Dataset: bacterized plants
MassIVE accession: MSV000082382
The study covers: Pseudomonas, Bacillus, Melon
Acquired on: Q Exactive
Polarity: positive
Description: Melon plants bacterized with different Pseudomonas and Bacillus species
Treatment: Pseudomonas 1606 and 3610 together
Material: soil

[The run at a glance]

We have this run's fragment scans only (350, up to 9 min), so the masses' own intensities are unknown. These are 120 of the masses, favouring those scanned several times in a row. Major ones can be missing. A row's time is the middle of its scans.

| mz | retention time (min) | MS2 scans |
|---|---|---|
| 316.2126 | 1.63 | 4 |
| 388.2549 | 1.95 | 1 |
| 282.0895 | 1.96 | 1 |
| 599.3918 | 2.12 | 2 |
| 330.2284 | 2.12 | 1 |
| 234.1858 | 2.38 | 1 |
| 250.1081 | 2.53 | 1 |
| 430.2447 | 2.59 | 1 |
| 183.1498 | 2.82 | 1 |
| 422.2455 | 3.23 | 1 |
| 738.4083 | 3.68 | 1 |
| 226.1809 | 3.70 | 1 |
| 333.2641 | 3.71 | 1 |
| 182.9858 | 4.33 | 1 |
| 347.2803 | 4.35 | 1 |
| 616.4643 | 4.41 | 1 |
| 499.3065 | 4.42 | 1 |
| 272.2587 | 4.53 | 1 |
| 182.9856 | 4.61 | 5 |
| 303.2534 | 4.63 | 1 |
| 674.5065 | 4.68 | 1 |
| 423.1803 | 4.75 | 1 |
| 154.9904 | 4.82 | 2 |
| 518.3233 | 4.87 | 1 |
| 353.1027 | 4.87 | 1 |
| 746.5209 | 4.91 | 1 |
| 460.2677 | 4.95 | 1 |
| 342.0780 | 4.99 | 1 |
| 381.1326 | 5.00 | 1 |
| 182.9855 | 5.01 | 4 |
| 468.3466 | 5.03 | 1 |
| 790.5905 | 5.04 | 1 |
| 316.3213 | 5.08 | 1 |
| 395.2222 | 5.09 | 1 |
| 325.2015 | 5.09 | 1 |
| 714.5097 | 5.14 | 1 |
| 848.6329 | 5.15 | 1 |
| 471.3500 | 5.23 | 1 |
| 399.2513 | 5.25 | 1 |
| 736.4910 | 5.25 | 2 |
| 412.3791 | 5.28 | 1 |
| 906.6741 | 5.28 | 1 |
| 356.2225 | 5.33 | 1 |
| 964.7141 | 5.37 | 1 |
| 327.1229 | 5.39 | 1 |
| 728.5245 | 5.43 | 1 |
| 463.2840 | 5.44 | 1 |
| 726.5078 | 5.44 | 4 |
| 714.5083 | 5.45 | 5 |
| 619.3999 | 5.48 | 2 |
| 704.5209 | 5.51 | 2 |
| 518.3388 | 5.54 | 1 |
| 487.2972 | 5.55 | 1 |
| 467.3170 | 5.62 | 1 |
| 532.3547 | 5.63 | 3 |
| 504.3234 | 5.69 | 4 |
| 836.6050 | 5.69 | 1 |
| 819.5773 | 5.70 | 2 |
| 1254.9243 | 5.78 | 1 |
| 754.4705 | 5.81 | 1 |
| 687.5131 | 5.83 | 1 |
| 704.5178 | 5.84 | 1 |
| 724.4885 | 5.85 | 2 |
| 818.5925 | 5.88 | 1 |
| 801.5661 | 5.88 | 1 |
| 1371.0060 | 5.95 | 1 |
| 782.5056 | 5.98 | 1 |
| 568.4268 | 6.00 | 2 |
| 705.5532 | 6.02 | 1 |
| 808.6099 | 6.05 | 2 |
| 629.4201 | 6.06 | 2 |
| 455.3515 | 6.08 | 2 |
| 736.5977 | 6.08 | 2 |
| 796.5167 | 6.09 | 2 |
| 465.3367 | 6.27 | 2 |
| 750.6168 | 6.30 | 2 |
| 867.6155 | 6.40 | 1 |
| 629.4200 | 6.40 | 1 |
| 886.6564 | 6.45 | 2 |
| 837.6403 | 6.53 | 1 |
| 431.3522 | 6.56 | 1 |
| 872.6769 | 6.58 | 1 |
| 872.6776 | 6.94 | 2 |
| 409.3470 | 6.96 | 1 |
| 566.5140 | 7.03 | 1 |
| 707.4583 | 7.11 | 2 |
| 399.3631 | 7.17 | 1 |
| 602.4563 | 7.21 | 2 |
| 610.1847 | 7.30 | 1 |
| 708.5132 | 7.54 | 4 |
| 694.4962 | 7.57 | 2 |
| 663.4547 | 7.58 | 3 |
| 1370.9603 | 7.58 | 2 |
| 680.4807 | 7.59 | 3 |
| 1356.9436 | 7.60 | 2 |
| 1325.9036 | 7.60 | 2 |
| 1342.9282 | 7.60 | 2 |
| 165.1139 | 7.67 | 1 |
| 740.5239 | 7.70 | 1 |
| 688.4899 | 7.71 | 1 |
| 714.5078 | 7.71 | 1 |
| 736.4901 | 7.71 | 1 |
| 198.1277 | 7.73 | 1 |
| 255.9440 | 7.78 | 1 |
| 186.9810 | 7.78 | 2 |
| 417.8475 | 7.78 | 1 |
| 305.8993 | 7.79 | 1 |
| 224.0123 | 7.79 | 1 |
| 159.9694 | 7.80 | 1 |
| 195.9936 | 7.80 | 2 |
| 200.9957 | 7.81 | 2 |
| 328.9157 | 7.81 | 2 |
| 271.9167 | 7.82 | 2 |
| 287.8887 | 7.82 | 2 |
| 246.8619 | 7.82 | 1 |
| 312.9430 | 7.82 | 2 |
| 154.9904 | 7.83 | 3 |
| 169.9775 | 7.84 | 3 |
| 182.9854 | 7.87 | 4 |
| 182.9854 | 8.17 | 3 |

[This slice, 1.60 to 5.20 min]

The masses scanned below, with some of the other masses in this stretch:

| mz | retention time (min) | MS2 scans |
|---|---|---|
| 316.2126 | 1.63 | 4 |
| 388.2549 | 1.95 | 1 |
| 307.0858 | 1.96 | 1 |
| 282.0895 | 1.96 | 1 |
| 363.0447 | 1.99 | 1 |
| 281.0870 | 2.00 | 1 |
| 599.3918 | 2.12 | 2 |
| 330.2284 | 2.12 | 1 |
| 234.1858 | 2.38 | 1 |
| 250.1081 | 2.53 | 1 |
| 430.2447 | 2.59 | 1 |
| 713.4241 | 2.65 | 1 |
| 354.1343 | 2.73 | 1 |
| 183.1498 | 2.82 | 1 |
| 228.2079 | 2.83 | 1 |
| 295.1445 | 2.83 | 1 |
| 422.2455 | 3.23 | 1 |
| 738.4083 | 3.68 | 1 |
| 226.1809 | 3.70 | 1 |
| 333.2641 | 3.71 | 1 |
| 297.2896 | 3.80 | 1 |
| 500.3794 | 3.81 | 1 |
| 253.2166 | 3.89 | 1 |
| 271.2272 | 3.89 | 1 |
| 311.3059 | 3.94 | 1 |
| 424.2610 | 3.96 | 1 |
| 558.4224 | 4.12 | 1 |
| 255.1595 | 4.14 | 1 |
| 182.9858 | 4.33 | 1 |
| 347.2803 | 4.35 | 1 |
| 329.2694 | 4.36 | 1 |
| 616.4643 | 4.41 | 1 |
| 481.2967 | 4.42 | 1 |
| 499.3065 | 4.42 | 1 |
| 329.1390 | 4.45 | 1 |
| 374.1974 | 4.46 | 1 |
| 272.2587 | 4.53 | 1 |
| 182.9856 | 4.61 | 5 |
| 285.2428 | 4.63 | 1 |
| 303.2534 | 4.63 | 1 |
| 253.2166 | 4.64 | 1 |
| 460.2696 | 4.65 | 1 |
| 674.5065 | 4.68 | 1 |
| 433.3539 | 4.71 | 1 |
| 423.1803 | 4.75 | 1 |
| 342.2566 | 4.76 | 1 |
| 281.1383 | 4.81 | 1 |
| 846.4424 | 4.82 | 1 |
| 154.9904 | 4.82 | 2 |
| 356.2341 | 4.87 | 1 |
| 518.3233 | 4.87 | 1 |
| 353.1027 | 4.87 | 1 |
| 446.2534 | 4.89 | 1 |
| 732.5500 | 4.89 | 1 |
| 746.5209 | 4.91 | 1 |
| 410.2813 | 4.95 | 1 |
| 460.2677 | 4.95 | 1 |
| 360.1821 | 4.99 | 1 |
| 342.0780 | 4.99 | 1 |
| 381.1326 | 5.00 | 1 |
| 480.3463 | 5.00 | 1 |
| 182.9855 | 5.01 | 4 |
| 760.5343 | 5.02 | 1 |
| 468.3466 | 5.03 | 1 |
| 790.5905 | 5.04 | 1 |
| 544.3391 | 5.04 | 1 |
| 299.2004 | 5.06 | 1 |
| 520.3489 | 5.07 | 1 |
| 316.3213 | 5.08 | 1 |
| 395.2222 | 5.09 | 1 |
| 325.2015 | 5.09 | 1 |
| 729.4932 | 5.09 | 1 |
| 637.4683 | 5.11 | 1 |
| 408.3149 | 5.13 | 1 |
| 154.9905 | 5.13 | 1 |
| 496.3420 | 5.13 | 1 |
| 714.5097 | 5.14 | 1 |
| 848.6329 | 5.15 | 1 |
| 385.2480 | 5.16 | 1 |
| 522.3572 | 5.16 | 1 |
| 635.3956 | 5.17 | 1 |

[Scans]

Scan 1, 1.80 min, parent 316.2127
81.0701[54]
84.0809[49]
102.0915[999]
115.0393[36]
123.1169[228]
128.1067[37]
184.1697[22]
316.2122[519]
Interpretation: Likely formula C16H29NO5 ([M+H]+, ion C16H30NO5+). Class: Fatty Acyls.
Structure candidates for C16H29NO5 [M+H]+, most likely first: COC(=O)CCC(=O)OCCN1C(C)(C)CC(O)CC1(C)C 0.11; CC1(C)CC(OC(=O)CCCC(=O)O)CC(C)(C)N1CCO (in silico) 0.03; COC(=O)CCC(=O)OC1CC(C)(C)N(CCO)C(C)(C)C1 (in silico) 0.03; something else 0.83
Peak assignments: 316.2122: C16H30NO5+ precursor; 123.1169: C9H15+; 102.0915: C5H12NO+; 84.0809: C5H10N+; 81.0701: C6H9+

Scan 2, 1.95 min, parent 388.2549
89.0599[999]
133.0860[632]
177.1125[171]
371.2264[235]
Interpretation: Octaethylene glycol, OCCOCCOCCOCCOCCOCCOCCOCCO; C16H34O9, [M+NH4]+. No standard was run. Class: Organooxygen compounds.
Structure candidates for C16H34O9 [M+NH4]+, most likely first: Octaethylene glycol, OCCOCCOCCOCCOCCOCCOCCOCCO 0.91; something else 0.09
Peak assignments: 371.2264: C16H35O9+ (NH3 lost); 177.1125: C8H17O4+ from *CCOCCOCCOCCO; 133.0860: C6H13O3+ from *CCOCCOCCO; 89.0599: C4H9O2+ from *CCOCCO

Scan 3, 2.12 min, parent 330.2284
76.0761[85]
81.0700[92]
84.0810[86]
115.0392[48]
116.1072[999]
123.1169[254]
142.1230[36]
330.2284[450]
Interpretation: Likely formula C17H31NO5 ([M+H]+, ion C17H32NO5+). Class: Fatty Acyls.
Structure candidates for C17H31NO5 [M+H]+, most likely first: COCCN1C(C)(C)CC(OC(=O)CCCC(=O)O)CC1(C)C (in silico) 0.09; COCCN1C(C)(C)CC(OC(=O)CCC(=O)OC)CC1(C)C (in silico) 0.06; something else 0.85
Peak assignments: 330.2284: C17H32NO5+ precursor; 123.1169: C9H15+; 116.1072: C6H14NO+; 115.0392: C5H7O3+; 84.0810: C5H10N+; 81.0700: C6H9+; 76.0761: C3H10NO+

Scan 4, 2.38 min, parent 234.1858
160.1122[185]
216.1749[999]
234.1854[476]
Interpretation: Likely formula C15H23NO ([M+H]+, ion C15H24NO+).
Structure candidates for C15H23NO [M+H]+, most likely first: Cananodine, Cc1ccc2c(n1)CC(C(C)(C)O)CCC2C 0.10; something else 0.90
Peak assignments: 234.1854: C15H24NO+ precursor; 216.1749: C15H22N+ (H2O lost); 160.1122: C11H14N+ (C4H10O lost)

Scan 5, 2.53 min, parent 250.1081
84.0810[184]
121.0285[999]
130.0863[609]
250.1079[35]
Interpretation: Likely formula C13H15NO4 ([M+H]+, ion C13H16NO4+).
Structure candidates for C13H15NO4 [M+H]+, most likely first: 1-(4-hydroxybenzoyl)piperidine-2-carboxylic acid, O=C(O)C1CCCCN1C(=O)c1ccc(O)cc1 0.12; 1-(4-hydroxybenzoyl)-2-methylpyrrolidine-2-carboxylic acid, CC1(C(=O)O)CCCN1C(=O)c1ccc(O)cc1 0.05; something else 0.83
Peak assignments: 250.1079: C13H16NO4+ precursor; 130.0863: C6H12NO2+; 121.0285: C7H5O2+; 84.0810: C5H10N+

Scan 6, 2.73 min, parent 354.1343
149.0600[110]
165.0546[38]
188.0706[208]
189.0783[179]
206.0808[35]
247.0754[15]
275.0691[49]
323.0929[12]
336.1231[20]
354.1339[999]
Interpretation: Level 2: Protopine | C20H19NO5 | [M+H]+ | CN1CCc2cc3c(cc2C(=O)Cc2ccc4c(c2C1)OCO4)OCO3 Stereochemistry is not determined. (Alkaloids and derivatives > Protopine alkaloids).
Peak assignments: 354.1339: C20H20NO5+ precursor; 336.1231: C20H18NO4+ (H2O lost); 323.0929: C19H15O5+ (CH5N lost); 275.0691: C18H11O3+; 247.0754: C17H11O2+; 206.0808: C11H12NO3+; 189.0783: C11H11NO2+•; 188.0706: C11H10NO2+; 165.0546: C9H9O3+; 149.0600: C9H9O2+

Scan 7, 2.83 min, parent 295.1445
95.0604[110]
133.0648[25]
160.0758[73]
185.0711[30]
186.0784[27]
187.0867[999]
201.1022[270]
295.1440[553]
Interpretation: Likely formula C18H18N2O2 ([M+H]+, ion C18H19N2O2+).
Structure candidates for C18H18N2O2 [M+H]+, most likely first: COc1ccc(Cc2nc[nH]c2Cc2ccc(O)cc2)cc1 (in silico) 0.12; COc1ccc(C(Cc2ccc(O)cc2)c2cnc[nH]2)cc1 (in silico) 0.03; something else 0.85
Peak assignments: 295.1440: C18H19N2O2+ precursor; 201.1022: C12H13N2O+ (C6H6O lost); 187.0867: C11H11N2O+; 160.0758: C10H10NO+; 95.0604: C5H7N2+

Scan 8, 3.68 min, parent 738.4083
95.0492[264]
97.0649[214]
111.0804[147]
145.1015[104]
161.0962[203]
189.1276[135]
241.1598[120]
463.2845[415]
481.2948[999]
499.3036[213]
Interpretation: Cucurbitacin B 2-O-beta-D-glucoside, C38H56O13, [M+NH4]+, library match (level 2). SMILES CC(=O)OC(C)(C)C=CC(=O)C(C)(O)C1C(O)CC2(C)C3CC=C4C(CC(OC5OC(CO)C(O)C(O)C5O)C(=O)C4(C)C)C3(C)C(=O)CC12C A positional isomer or stereoisomer could give the same spectrum. Compound class: Lipids and lipid-like molecules > Steroids and steroid derivatives.
Peak assignments: 481.2948: C30H41O5+; 241.1598: C17H21O+; 189.1276: C13H17O+; 161.0962: C11H13O+; 145.1015: C11H13+; 111.0804: C7H11O+; 97.0649: C6H9O+; 95.0492: C6H7O+

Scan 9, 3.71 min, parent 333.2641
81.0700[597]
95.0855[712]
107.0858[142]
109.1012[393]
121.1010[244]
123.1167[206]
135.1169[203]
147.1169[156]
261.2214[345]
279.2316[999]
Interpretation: Likely formula C18H36O5 ([M+H]+, ion C18H37O5+). Class: Fatty Acyls.
Peak assignments: 279.2316: C18H31O2+ (3 H2O lost); 261.2214: C18H29O+; 147.1169: C11H15+; 135.1169: C10H15+; 123.1167: C9H15+; 121.1010: C9H13+; 109.1012: C8H13+; 107.0858: C8H11+; 95.0855: C7H11+; 81.0700: C6H9+

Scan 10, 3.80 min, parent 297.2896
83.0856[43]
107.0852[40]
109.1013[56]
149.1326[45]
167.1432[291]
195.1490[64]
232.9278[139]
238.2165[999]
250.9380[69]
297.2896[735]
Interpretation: Ion formula C18H37N2O+; adduct and structure open.
Peak assignments: 297.2896: C18H37N2O+ precursor; 238.2165: C15H28NO+ (C3H9N lost); 167.1432: C11H19O+; 149.1326: C11H17+; 109.1013: C8H13+; 83.0856: C6H11+

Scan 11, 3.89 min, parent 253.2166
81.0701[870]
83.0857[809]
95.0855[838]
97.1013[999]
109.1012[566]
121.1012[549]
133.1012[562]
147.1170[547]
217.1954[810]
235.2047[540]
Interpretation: Ion formula C16H29O2+; adduct and structure open. Class: Fatty Acyls.
Peak assignments: 235.2047: C16H27O+ (H2O lost); 217.1954: C16H25+ (2 H2O lost); 133.1012: C10H13+; 121.1012: C9H13+; 109.1012: C8H13+; 97.1013: C7H13+; 95.0855: C7H11+; 83.0857: C6H11+; 81.0701: C6H9+

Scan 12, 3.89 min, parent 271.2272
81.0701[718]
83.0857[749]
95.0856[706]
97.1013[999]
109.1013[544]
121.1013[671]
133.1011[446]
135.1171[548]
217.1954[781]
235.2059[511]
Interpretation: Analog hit: 12-Hydroxy lauric acid | O=C(O)CCCCCCCCCCCO | [M+H]+ | delta +54.0470 | +C4H6. Likely C16H30O3, observed as [M+H]+. The scaffold is a hypothesis.
Peak assignments: 235.2059: C16H27O+ (2 H2O lost); 217.1954: C16H25+ (3 H2O lost); 135.1171: C10H15+; 133.1011: C10H13+; 121.1013: C9H13+; 109.1013: C8H13+; 97.1013: C7H13+; 95.0856: C7H11+; 83.0857: C6H11+; 81.0701: C6H9+

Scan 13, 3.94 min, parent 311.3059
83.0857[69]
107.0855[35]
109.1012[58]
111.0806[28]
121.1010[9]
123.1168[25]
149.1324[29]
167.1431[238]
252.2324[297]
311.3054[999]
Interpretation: Ion formula C19H39N2O+; adduct and structure open.
Peak assignments: 311.3054: C19H39N2O+ precursor; 252.2324: C16H30NO+ (C3H9N lost); 167.1431: C11H19O+; 149.1324: C11H17+; 123.1168: C9H15+; 111.0806: C7H11O+; 109.1012: C8H13+; 107.0855: C8H11+; 83.0857: C6H11+

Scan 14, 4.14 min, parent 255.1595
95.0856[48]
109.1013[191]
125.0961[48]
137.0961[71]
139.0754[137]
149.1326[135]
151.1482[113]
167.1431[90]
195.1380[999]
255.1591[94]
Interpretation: Ion formula C14H23O4+; adduct and structure open.
Peak assignments: 255.1591: C14H23O4+ precursor; 195.1380: C12H19O2+ (C2H4O2 lost); 167.1431: C11H19O+ (C3H4O3 lost); 151.1482: C11H19+; 149.1326: C11H17+; 139.0754: C8H11O2+; 137.0961: C9H13O+; 125.0961: C8H13O+; 109.1013: C8H13+; 95.0856: C7H11+

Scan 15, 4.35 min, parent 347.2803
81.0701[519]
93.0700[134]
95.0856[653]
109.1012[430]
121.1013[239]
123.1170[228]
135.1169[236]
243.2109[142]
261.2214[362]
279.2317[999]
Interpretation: Likely formula C19H38O5 ([M+H]+, ion C19H39O5+). Class: Fatty Acyls.
Structure candidates for C19H38O5 [M+H]+, most likely first: methyl 9,10,18-trihydroxyoctadecanoate, COC(=O)CCCCCCCC(O)C(O)CCCCCCCCO 0.04; 9,18-dihydroxy-10-methoxyoctadecanoic acid, COC(CCCCCCCCO)C(O)CCCCCCCC(=O)O 0.04; 10,18-dihydroxy-9-methoxyoctadecanoic acid, COC(CCCCCCCC(=O)O)C(O)CCCCCCCCO 0.04; something else 0.88
Peak assignments: 279.2317: C18H31O2+; 261.2214: C18H29O+; 243.2109: C18H27+; 135.1169: C10H15+; 123.1170: C9H15+; 121.1013: C9H13+; 109.1012: C8H13+; 95.0856: C7H11+; 93.0700: C7H9+; 81.0701: C6H9+

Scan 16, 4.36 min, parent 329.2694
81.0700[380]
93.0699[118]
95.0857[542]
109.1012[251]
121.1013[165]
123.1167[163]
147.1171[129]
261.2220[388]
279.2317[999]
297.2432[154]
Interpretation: Comes out with scan 15, and the two masses fit one molecule, C19H38O5, as [M+H]+ there and [M+H-H2O]+ here. The ion is then C19H37O4+.
Peak assignments: 279.2317: C18H31O2+; 261.2220: C18H29O+; 147.1171: C11H15+; 123.1167: C9H15+; 121.1013: C9H13+; 109.1012: C8H13+; 95.0857: C7H11+; 93.0699: C7H9+; 81.0700: C6H9+

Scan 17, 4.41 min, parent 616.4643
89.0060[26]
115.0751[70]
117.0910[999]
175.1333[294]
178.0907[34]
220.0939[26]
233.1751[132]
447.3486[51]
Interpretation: PPG (10), CC(O)COC(C)COC(C)COC(C)COC(C)COC(C)COC(C)COC(C)COC(C)COC(C)CO or a close isomer (C30H62O11, [M+NH4]+). Class: Organooxygen compounds.
Structure candidates for C30H62O11 [M+NH4]+, most likely first: PPG (10), CC(O)COC(C)COC(C)COC(C)COC(C)COC(C)COC(C)COC(C)COC(C)COC(C)CO 0.47; CC(O)COC(C)COC(C)COC(C)COC(C)COCC(C)OCC(C)OCC(C)OCC(C)OCC(C)O 0.10; something else 0.43
Peak assignments: 233.1751: C12H25O4+; 175.1333: C9H19O3+; 117.0910: C6H13O2+; 115.0751: C6H11O2+

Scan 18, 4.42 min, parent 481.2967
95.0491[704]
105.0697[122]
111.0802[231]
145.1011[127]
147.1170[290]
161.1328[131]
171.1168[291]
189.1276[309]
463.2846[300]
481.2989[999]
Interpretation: Ion formula C30H41O5+; adduct and structure open. Class: Steroids and steroid derivatives.
Peak assignments: 481.2989: C30H41O5+ precursor; 463.2846: C30H39O4+ (H2O lost); 189.1276: C13H17O+; 171.1168: C13H15+; 161.1328: C12H17+; 147.1170: C11H15+; 145.1011: C11H13+; 111.0802: C7H11O+; 105.0697: C8H9+; 95.0491: C6H7O+

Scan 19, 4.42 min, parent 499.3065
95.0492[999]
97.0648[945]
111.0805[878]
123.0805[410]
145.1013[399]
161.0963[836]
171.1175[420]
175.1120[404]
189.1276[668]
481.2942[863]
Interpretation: Ion formula C30H43O6+; adduct and structure open. Class: Steroids and steroid derivatives.
Peak assignments: 481.2942: C30H41O5+ (H2O lost); 189.1276: C13H17O+; 175.1120: C12H15O+; 171.1175: C13H15+; 161.0963: C11H13O+; 145.1013: C11H13+; 123.0805: C8H11O+; 111.0805: C7H11O+; 97.0648: C6H9O+; 95.0492: C6H7O+

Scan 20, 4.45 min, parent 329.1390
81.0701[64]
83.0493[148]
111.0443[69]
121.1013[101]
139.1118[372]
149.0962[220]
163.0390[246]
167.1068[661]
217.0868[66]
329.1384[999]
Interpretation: Ion formula C19H21O5+; adduct and structure open. Class: Coumarins and derivatives.
Peak assignments: 329.1384: C19H21O5+ precursor; 217.0868: C13H13O3+; 167.1068: C10H15O2+; 163.0390: C9H7O3+; 149.0962: C10H13O+; 139.1118: C9H15O+; 121.1013: C9H13+; 111.0443: C6H7O2+; 83.0493: C5H7O+; 81.0701: C6H9+

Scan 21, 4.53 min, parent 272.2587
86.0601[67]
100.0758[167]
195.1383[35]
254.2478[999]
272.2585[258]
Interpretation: Likely formula C16H33NO2 ([M+H]+, ion C16H34NO2+).
Structure candidates for C16H33NO2 [M+H]+, most likely first: CCCCCCCCCCCCN1CCOC(O)C1 (in silico) 0.11; something else 0.89
Peak assignments: 272.2585: C16H34NO2+ precursor; 254.2478: C16H32NO+ (H2O lost); 100.0758: C5H10NO+; 86.0601: C4H8NO+

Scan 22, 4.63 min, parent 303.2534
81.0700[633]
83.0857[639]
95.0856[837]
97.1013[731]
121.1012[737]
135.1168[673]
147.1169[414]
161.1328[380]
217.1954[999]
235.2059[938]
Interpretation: Likely formula C17H34O4 ([M+H]+, ion C17H35O4+). Class: Fatty Acyls.
Structure candidates for C17H34O4 [M+H]+, most likely first: methyl 10,16-dihydroxyhexadecanoate, COC(=O)CCCCCCCCC(O)CCCCCCO 0.28; methyl 9,16-dihydroxyhexadecanoate, COC(=O)CCCCCCCC(O)CCCCCCCO 0.14; methyl 7,16-dihydroxyhexadecanoate, COC(=O)CCCCCC(O)CCCCCCCCCO 0.04; methyl 8,16-dihydroxyhexadecanoate, COC(=O)CCCCCCC(O)CCCCCCCCO 0.03; something else 0.51
Peak assignments: 235.2059: C16H27O+; 217.1954: C16H25+; 161.1328: C12H17+; 147.1169: C11H15+; 135.1168: C10H15+; 121.1012: C9H13+; 97.1013: C7H13+; 95.0856: C7H11+; 83.0857: C6H11+; 81.0700: C6H9+

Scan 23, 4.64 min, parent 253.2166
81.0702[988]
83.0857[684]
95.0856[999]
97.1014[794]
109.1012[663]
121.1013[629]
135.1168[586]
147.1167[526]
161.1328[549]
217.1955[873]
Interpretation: Ion formula C16H29O2+; adduct and structure open.
Peak assignments: 217.1955: C16H25+ (2 H2O lost); 135.1168: C10H15+; 121.1013: C9H13+; 109.1012: C8H13+; 97.1014: C7H13+; 95.0856: C7H11+; 83.0857: C6H11+; 81.0702: C6H9+

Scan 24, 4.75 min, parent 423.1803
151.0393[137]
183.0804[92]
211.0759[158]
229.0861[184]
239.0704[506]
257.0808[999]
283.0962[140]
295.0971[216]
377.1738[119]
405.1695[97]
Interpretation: Ion formula C25H27O6+; adduct and structure open.
Peak assignments: 405.1695: C25H25O5+ (H2O lost); 377.1738: C24H25O4+ (CH2O2 lost); 295.0971: C18H15O4+; 283.0962: C17H15O4+; 257.0808: C15H13O4+; 239.0704: C15H11O3+; 229.0861: C14H13O3+; 211.0759: C14H11O2+; 183.0804: C13H11O+; 151.0393: C8H7O3+

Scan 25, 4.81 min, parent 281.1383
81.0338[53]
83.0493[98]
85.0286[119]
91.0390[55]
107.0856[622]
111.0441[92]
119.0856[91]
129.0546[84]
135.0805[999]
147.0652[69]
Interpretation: Ion formula C15H21O5+; adduct and structure open.
Structure candidates for C15H22O6 [M+H-H2O]+, most likely first: Cc1ccc(C2OC(CO)C(O)C(C(O)CO)O2)cc1C 0.09; Cc1ccc(C2OCC(O)C(C(O)C(O)CO)O2)c(C)c1 0.05; something else 0.86
Peak assignments: 147.0652: C6H11O4+; 135.0805: C9H11O+; 129.0546: C6H9O3+; 119.0856: C9H11+; 111.0441: C6H7O2+; 107.0856: C8H11+; 91.0390: C3H7O3+; 85.0286: C4H5O2+; 83.0493: C5H7O+; 81.0338: C5H5O+

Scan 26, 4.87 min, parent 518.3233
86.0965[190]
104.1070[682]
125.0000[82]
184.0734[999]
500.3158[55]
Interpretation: LPC 18:3, C26H48NO7P, [M+H]+; lysophosphatidylcholine by its class-specific fragments. The chain is known only by its carbons and double bonds.
Peak assignments: 500.3158: C26H47NO6P+ (H2O lost); 184.0734: C5H15NO4P+; 125.0000: C2H6O4P+; 104.1070: C5H14NO+; 86.0965: C5H12N+

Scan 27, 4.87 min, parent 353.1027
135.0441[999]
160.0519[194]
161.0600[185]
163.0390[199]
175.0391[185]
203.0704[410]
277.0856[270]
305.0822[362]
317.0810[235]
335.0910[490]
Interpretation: [M+H]+ of C20H16O6; a weak lead is Savinin, O=C1OCC(Cc2ccc3c(c2)OCO3)C1=Cc1ccc2c(c1)OCO2 or something close to it.
Structure candidates, most likely first: Savinin, O=C1OCC(Cc2ccc3c(c2)OCO3)C1=Cc1ccc2c(c1)OCO2 as [M+H]+ 0.46; O=C1OCC(Cc2ccc3c(c2)OCO3)C1=Cc1cccc2c1OCO2 as [M+H]+ 0.10; Parabenzlactone, O=C1OCC(C(O)c2ccc3c(c2)OCO3)C1Cc1ccc2c(c1)OCO2 as [M+H-H2O]+ 0.04; Meridinol, O=C1OCC(Cc2ccc3c(c2)OCO3)C1(O)Cc1ccc2c(c1)OCO2 as [M+H-H2O]+ 0.03; something else 0.37
Peak assignments: 335.0910: C20H15O5+ (H2O lost); 317.0810: C20H13O4+ (2 H2O lost); 305.0822: C19H13O4+ (CH4O2 lost); 277.0856: C18H13O3+ (C2H4O3 lost); 203.0704: C12H11O3+; 175.0391: C10H7O3+; 163.0390: C9H7O3+; 161.0600: C10H9O2+; 160.0519: C10H8O2+•; 135.0441: C8H7O2+

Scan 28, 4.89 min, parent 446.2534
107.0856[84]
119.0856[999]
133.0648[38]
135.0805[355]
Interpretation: Likely formula C25H32O6 ([M+NH4]+, ion C25H36NO6+).
Structure candidates for C25H32O6 [M+NH4]+, most likely first: Cc1ccc(C2OC(C(O)CO)C3OC(c4ccc(C)c(C)c4)OC(C)C3O2)cc1C 0.13; Cc1ccc(C2OC3COC(c4ccc(C(C)C)cc4)OC3C(C(O)CO)O2)cc1C 0.09; Cc1ccc(C2OCC3OC(c4ccc(C(C)C)cc4)OC(C(O)CO)C3O2)cc1C 0.05; something else 0.73
Peak assignments: 135.0805: C9H11O+; 119.0856: C9H11+; 107.0856: C8H11+

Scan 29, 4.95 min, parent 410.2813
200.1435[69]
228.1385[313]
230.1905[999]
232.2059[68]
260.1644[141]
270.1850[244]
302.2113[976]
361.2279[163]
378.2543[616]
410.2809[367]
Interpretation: C25H35N3O2, [M+H]+: Marineosin a or an isomer (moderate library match). COC1CC(c2ccc[nH]2)=NC12OC(C)CC1CCCCCCCc3ccc([nH]3)C12. Compound class: Organoheterocyclic compounds > Oxanes.
Peak assignments: 410.2809: C25H36N3O2+ precursor; 378.2543: C24H32N3O+ (CH4O lost); 361.2279: C24H29N2O+; 302.2113: C19H28NO2+; 270.1850: C18H24NO+; 260.1644: C16H22NO2+; 232.2059: C16H26N+; 230.1905: C16H24N+; 228.1385: C15H18NO+; 200.1435: C14H18N+

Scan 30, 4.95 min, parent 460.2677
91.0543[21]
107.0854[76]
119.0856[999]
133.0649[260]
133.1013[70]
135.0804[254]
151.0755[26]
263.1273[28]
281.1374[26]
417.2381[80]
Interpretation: Tentative composition C26H38NO6+. A better scan would help confirm this.
Peak assignments: 135.0804: C9H11O+; 133.1013: C10H13+; 133.0649: C9H9O+; 119.0856: C9H11+; 107.0854: C8H11+

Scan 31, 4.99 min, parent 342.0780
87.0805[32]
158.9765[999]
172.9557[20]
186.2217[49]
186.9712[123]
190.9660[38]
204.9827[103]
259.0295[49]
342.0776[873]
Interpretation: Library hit: Propiconazole; C15H17Cl2N3O2; [M+H]+; CCCC1COC(Cn2cncn2)(c2ccc(Cl)cc2Cl)O1. Belongs to Benzenoids / Benzene and substituted derivatives.
Peak assignments: 342.0776: C15H18Cl2N3O2+ precursor; 259.0295: C12H13Cl2O2+ from *C1(c2ccc(Cl)cc2Cl)OCC(CCC)O1; 204.9827: C8H7Cl2O2+; 190.9660: C7H5Cl2O2+; 186.9712: C8H5Cl2O+; 172.9557: C7H3Cl2O+; 158.9765: C7H5Cl2+

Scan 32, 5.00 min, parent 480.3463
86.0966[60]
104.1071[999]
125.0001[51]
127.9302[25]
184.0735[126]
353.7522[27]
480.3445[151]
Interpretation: Ion formula C24H51NO6P+; adduct and structure open. Class: Glycerophospholipids.
Peak assignments: 480.3445: C24H51NO6P+ precursor; 184.0735: C5H15NO4P+; 125.0001: C2H6O4P+; 104.1071: C5H14NO+; 86.0966: C5H12N+

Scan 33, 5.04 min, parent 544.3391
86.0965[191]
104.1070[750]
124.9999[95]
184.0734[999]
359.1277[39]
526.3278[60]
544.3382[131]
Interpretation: Lipid: LPC 20:4 (C28H50NO7P, [M+H]+). Double-bond position and branching are not determined.
Peak assignments: 544.3382: C28H51NO7P+ precursor; 526.3278: C28H49NO6P+ (H2O lost); 184.0734: C5H15NO4P+; 124.9999: C2H6O4P+; 104.1070: C5H14NO+; 86.0965: C5H12N+

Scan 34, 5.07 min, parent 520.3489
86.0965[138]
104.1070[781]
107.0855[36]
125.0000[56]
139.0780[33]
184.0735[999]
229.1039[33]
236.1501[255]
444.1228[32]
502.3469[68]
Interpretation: Fragments with one fitting formula: 104.1070 C5H14NO+, 86.0965 C5H12N+.

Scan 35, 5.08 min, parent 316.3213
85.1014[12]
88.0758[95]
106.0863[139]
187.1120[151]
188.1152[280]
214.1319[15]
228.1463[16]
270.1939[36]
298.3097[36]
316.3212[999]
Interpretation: Ion formula C19H42NO2+; adduct and structure open. A better scan would help confirm this.

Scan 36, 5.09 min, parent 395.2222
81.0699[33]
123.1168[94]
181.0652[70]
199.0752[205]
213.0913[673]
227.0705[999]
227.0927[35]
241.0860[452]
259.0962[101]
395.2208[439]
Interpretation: Ion formula C25H31O4+; adduct and structure open.
Peak assignments: 395.2208: C25H31O4+ precursor; 259.0962: C15H15O4+; 241.0860: C15H13O3+; 227.0705: C14H11O3+; 213.0913: C14H13O2+; 199.0752: C13H11O2+; 181.0652: C13H9O+; 123.1168: C9H15+

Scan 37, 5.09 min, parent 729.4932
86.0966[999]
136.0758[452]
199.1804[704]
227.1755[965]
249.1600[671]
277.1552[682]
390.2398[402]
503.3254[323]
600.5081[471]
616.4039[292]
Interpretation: Likely formula C39H64N6O7 ([M+H]+, ion C39H65N6O7+). Class: Carboxylic acids and derivatives.
Peak assignments: 616.4039: C33H54N5O6+; 503.3254: C27H43N4O5+; 390.2398: C21H32N3O4+; 277.1552: C15H21N2O3+; 249.1600: C14H21N2O2+; 227.1755: C12H23N2O2+; 199.1804: C11H23N2O+; 136.0758: C8H10NO+; 86.0966: C5H12N+

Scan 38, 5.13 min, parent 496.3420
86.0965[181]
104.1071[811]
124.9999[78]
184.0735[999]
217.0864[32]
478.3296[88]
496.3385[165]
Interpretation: [M+H]+ of LPC 16:0, C24H50NO7P (rule-based lipid annotation).
Peak assignments: 496.3385: C24H51NO7P+ precursor; 478.3296: C24H49NO6P+ (H2O lost); 184.0735: C5H15NO4P+; 124.9999: C2H6O4P+; 104.1071: C5H14NO+; 86.0965: C5H12N+

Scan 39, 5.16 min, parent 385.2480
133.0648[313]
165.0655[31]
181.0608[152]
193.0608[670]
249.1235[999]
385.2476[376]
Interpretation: Tentative formulas, best first: C23H33N2O3+, score 0.31.

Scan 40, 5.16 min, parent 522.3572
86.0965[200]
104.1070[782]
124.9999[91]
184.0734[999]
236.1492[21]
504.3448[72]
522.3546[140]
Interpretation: LPC 18:1, C26H52NO7P, [M+H]+; lysophosphatidylcholine by its class-specific fragments. The chain is known only by its carbons and double bonds.
Peak assignments: 522.3546: C26H53NO7P+ precursor; 504.3448: C26H51NO6P+ (H2O lost); 184.0734: C5H15NO4P+; 124.9999: C2H6O4P+; 104.1070: C5H14NO+; 86.0965: C5H12N+

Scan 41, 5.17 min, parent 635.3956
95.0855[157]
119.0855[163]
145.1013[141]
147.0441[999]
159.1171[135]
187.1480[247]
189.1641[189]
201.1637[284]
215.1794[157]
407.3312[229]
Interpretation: Likely formula C39H54O7 ([M+H]+, ion C39H55O7+).
Peak assignments: 407.3312: C29H43O+; 215.1794: C16H23+; 201.1637: C15H21+; 189.1641: C14H21+; 187.1480: C14H19+; 159.1171: C12H15+; 147.0441: C9H7O2+; 145.1013: C11H13+; 119.0855: C9H11+; 95.0855: C7H11+

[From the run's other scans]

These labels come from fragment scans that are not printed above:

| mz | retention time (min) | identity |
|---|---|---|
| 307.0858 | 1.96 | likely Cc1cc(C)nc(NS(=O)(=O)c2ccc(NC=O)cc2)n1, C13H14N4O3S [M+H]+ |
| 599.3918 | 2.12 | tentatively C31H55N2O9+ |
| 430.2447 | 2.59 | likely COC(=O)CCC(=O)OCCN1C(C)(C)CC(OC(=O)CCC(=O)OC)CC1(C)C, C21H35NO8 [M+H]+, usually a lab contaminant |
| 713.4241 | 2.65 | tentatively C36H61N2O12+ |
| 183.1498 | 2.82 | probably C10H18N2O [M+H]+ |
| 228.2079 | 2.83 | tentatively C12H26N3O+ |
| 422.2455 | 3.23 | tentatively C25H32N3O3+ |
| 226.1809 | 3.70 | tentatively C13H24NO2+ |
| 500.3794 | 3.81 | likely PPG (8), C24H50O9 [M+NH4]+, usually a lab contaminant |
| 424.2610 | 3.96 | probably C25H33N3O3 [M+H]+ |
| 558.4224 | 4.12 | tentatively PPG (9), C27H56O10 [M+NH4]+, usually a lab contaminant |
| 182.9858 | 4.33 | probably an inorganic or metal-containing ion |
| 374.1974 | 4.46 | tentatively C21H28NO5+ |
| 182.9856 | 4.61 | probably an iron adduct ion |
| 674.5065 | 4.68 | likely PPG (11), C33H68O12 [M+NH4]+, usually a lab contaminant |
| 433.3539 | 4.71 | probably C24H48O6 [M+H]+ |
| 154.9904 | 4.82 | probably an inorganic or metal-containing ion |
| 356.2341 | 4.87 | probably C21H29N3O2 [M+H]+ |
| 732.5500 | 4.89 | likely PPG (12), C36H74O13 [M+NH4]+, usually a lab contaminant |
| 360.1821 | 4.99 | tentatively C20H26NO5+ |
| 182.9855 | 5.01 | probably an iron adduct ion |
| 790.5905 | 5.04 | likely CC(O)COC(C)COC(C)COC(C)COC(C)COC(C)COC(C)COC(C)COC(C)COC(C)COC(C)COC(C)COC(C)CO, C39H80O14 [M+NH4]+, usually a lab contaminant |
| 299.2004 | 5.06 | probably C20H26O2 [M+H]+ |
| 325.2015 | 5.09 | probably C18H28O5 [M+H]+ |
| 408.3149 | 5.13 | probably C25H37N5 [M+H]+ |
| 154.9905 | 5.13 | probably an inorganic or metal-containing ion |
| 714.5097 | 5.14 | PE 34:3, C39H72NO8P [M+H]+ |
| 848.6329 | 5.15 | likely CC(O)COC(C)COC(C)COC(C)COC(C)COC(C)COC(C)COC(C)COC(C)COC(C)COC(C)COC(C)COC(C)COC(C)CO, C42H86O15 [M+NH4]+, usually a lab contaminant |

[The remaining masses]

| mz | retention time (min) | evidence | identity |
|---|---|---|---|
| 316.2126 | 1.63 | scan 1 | probably C16H29NO5 [M+H]+ |
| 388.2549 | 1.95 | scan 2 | Octaethylene glycol, C16H34O9 [M+NH4]+, usually a lab contaminant |
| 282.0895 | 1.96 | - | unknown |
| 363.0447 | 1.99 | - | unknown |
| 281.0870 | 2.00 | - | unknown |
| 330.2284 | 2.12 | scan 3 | probably C17H31NO5 [M+H]+ |
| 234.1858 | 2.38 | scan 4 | probably C15H23NO [M+H]+ |
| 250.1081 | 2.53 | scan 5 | probably C13H15NO4 [M+H]+ |
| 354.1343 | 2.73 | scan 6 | putatively Protopine, C20H19NO5 [M+H]+ |
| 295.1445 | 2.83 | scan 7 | probably C18H18N2O2 [M+H]+ |
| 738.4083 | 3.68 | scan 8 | putatively Cucurbitacin B 2-O-beta-D-glucoside or an isomer, C38H56O13 [M+NH4]+ |
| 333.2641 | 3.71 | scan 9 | probably C18H36O5 [M+H]+ |
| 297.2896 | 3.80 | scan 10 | C18H37N2O+ |
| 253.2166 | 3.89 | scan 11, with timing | probably [M+H-H2O]+ of the molecule that gives 271.2272 (C16H30O3) |
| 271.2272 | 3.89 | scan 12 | probably C16H30O3 [M+H]+ |
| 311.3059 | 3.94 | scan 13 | C19H39N2O+ |
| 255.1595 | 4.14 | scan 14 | C14H23O4+ |
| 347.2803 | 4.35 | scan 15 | probably C19H38O5 [M+H]+ |
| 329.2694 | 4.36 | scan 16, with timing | probably [M+H-H2O]+ of the molecule that gives 347.2803 (C19H38O5) |
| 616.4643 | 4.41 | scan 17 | PPG (10) or an isomer, C30H62O11 [M+NH4]+, usually a lab contaminant |
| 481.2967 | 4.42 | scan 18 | C30H41O5+ |
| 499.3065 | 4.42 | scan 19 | C30H43O6+ |
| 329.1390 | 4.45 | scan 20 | C19H21O5+ |
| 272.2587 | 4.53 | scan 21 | probably C16H33NO2 [M+H]+ |
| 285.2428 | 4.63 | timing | probably [M+H-H2O]+ of the molecule that gives 303.2534 (C17H34O4) |
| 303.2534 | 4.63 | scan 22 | probably C17H34O4 [M+H]+ |
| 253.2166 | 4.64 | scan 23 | C16H29O2+ |
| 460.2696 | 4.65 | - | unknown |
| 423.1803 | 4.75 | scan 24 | C25H27O6+ |
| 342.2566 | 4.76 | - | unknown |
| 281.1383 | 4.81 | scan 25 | C15H21O5+ |
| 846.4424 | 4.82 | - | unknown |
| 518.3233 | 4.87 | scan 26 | LPC 18:3, C26H48NO7P [M+H]+ |
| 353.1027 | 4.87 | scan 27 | tentatively Savinin or an isomer, C20H16O6 [M+H]+ |
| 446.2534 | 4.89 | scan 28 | probably C25H32O6 [M+NH4]+ |
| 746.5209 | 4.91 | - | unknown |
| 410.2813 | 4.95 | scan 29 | tentatively Marineosin a or an isomer, C25H35N3O2 [M+H]+ |
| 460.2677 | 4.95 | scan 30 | tentatively C26H38NO6+ |
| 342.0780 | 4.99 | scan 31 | putatively Propiconazole, C15H17Cl2N3O2 [M+H]+ |
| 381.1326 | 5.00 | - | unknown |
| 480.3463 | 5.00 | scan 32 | C24H51NO6P+ |
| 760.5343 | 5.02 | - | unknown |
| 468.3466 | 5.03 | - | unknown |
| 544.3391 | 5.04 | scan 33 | LPC 20:4, C28H50NO7P [M+H]+ |
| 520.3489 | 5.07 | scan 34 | unknown |
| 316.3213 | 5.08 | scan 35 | probably C19H42NO2+ |
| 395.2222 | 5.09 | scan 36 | C25H31O4+ |
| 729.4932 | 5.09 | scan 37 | probably C39H64N6O7 [M+H]+ |
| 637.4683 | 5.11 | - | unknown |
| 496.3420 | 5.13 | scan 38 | LPC 16:0, C24H50NO7P [M+H]+ |
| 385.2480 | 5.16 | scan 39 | unknown |
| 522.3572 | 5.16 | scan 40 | LPC 18:1, C26H52NO7P [M+H]+ |
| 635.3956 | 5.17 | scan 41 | probably C39H54O7 [M+H]+ |

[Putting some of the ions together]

- At 3.89 min, 2 masses probably come from one molecule, C16H30O3: 271.2272 [M+H]+ and 253.2166 [M+H-H2O]+.
- At 4.35 min, 2 masses probably come from one molecule, C19H38O5: 347.2803 [M+H]+ and 329.2694 [M+H-H2O]+.
- At 4.63 min, 2 masses probably come from one molecule, C17H34O4: 303.2534 [M+H]+ and 285.2428 [M+H-H2O]+.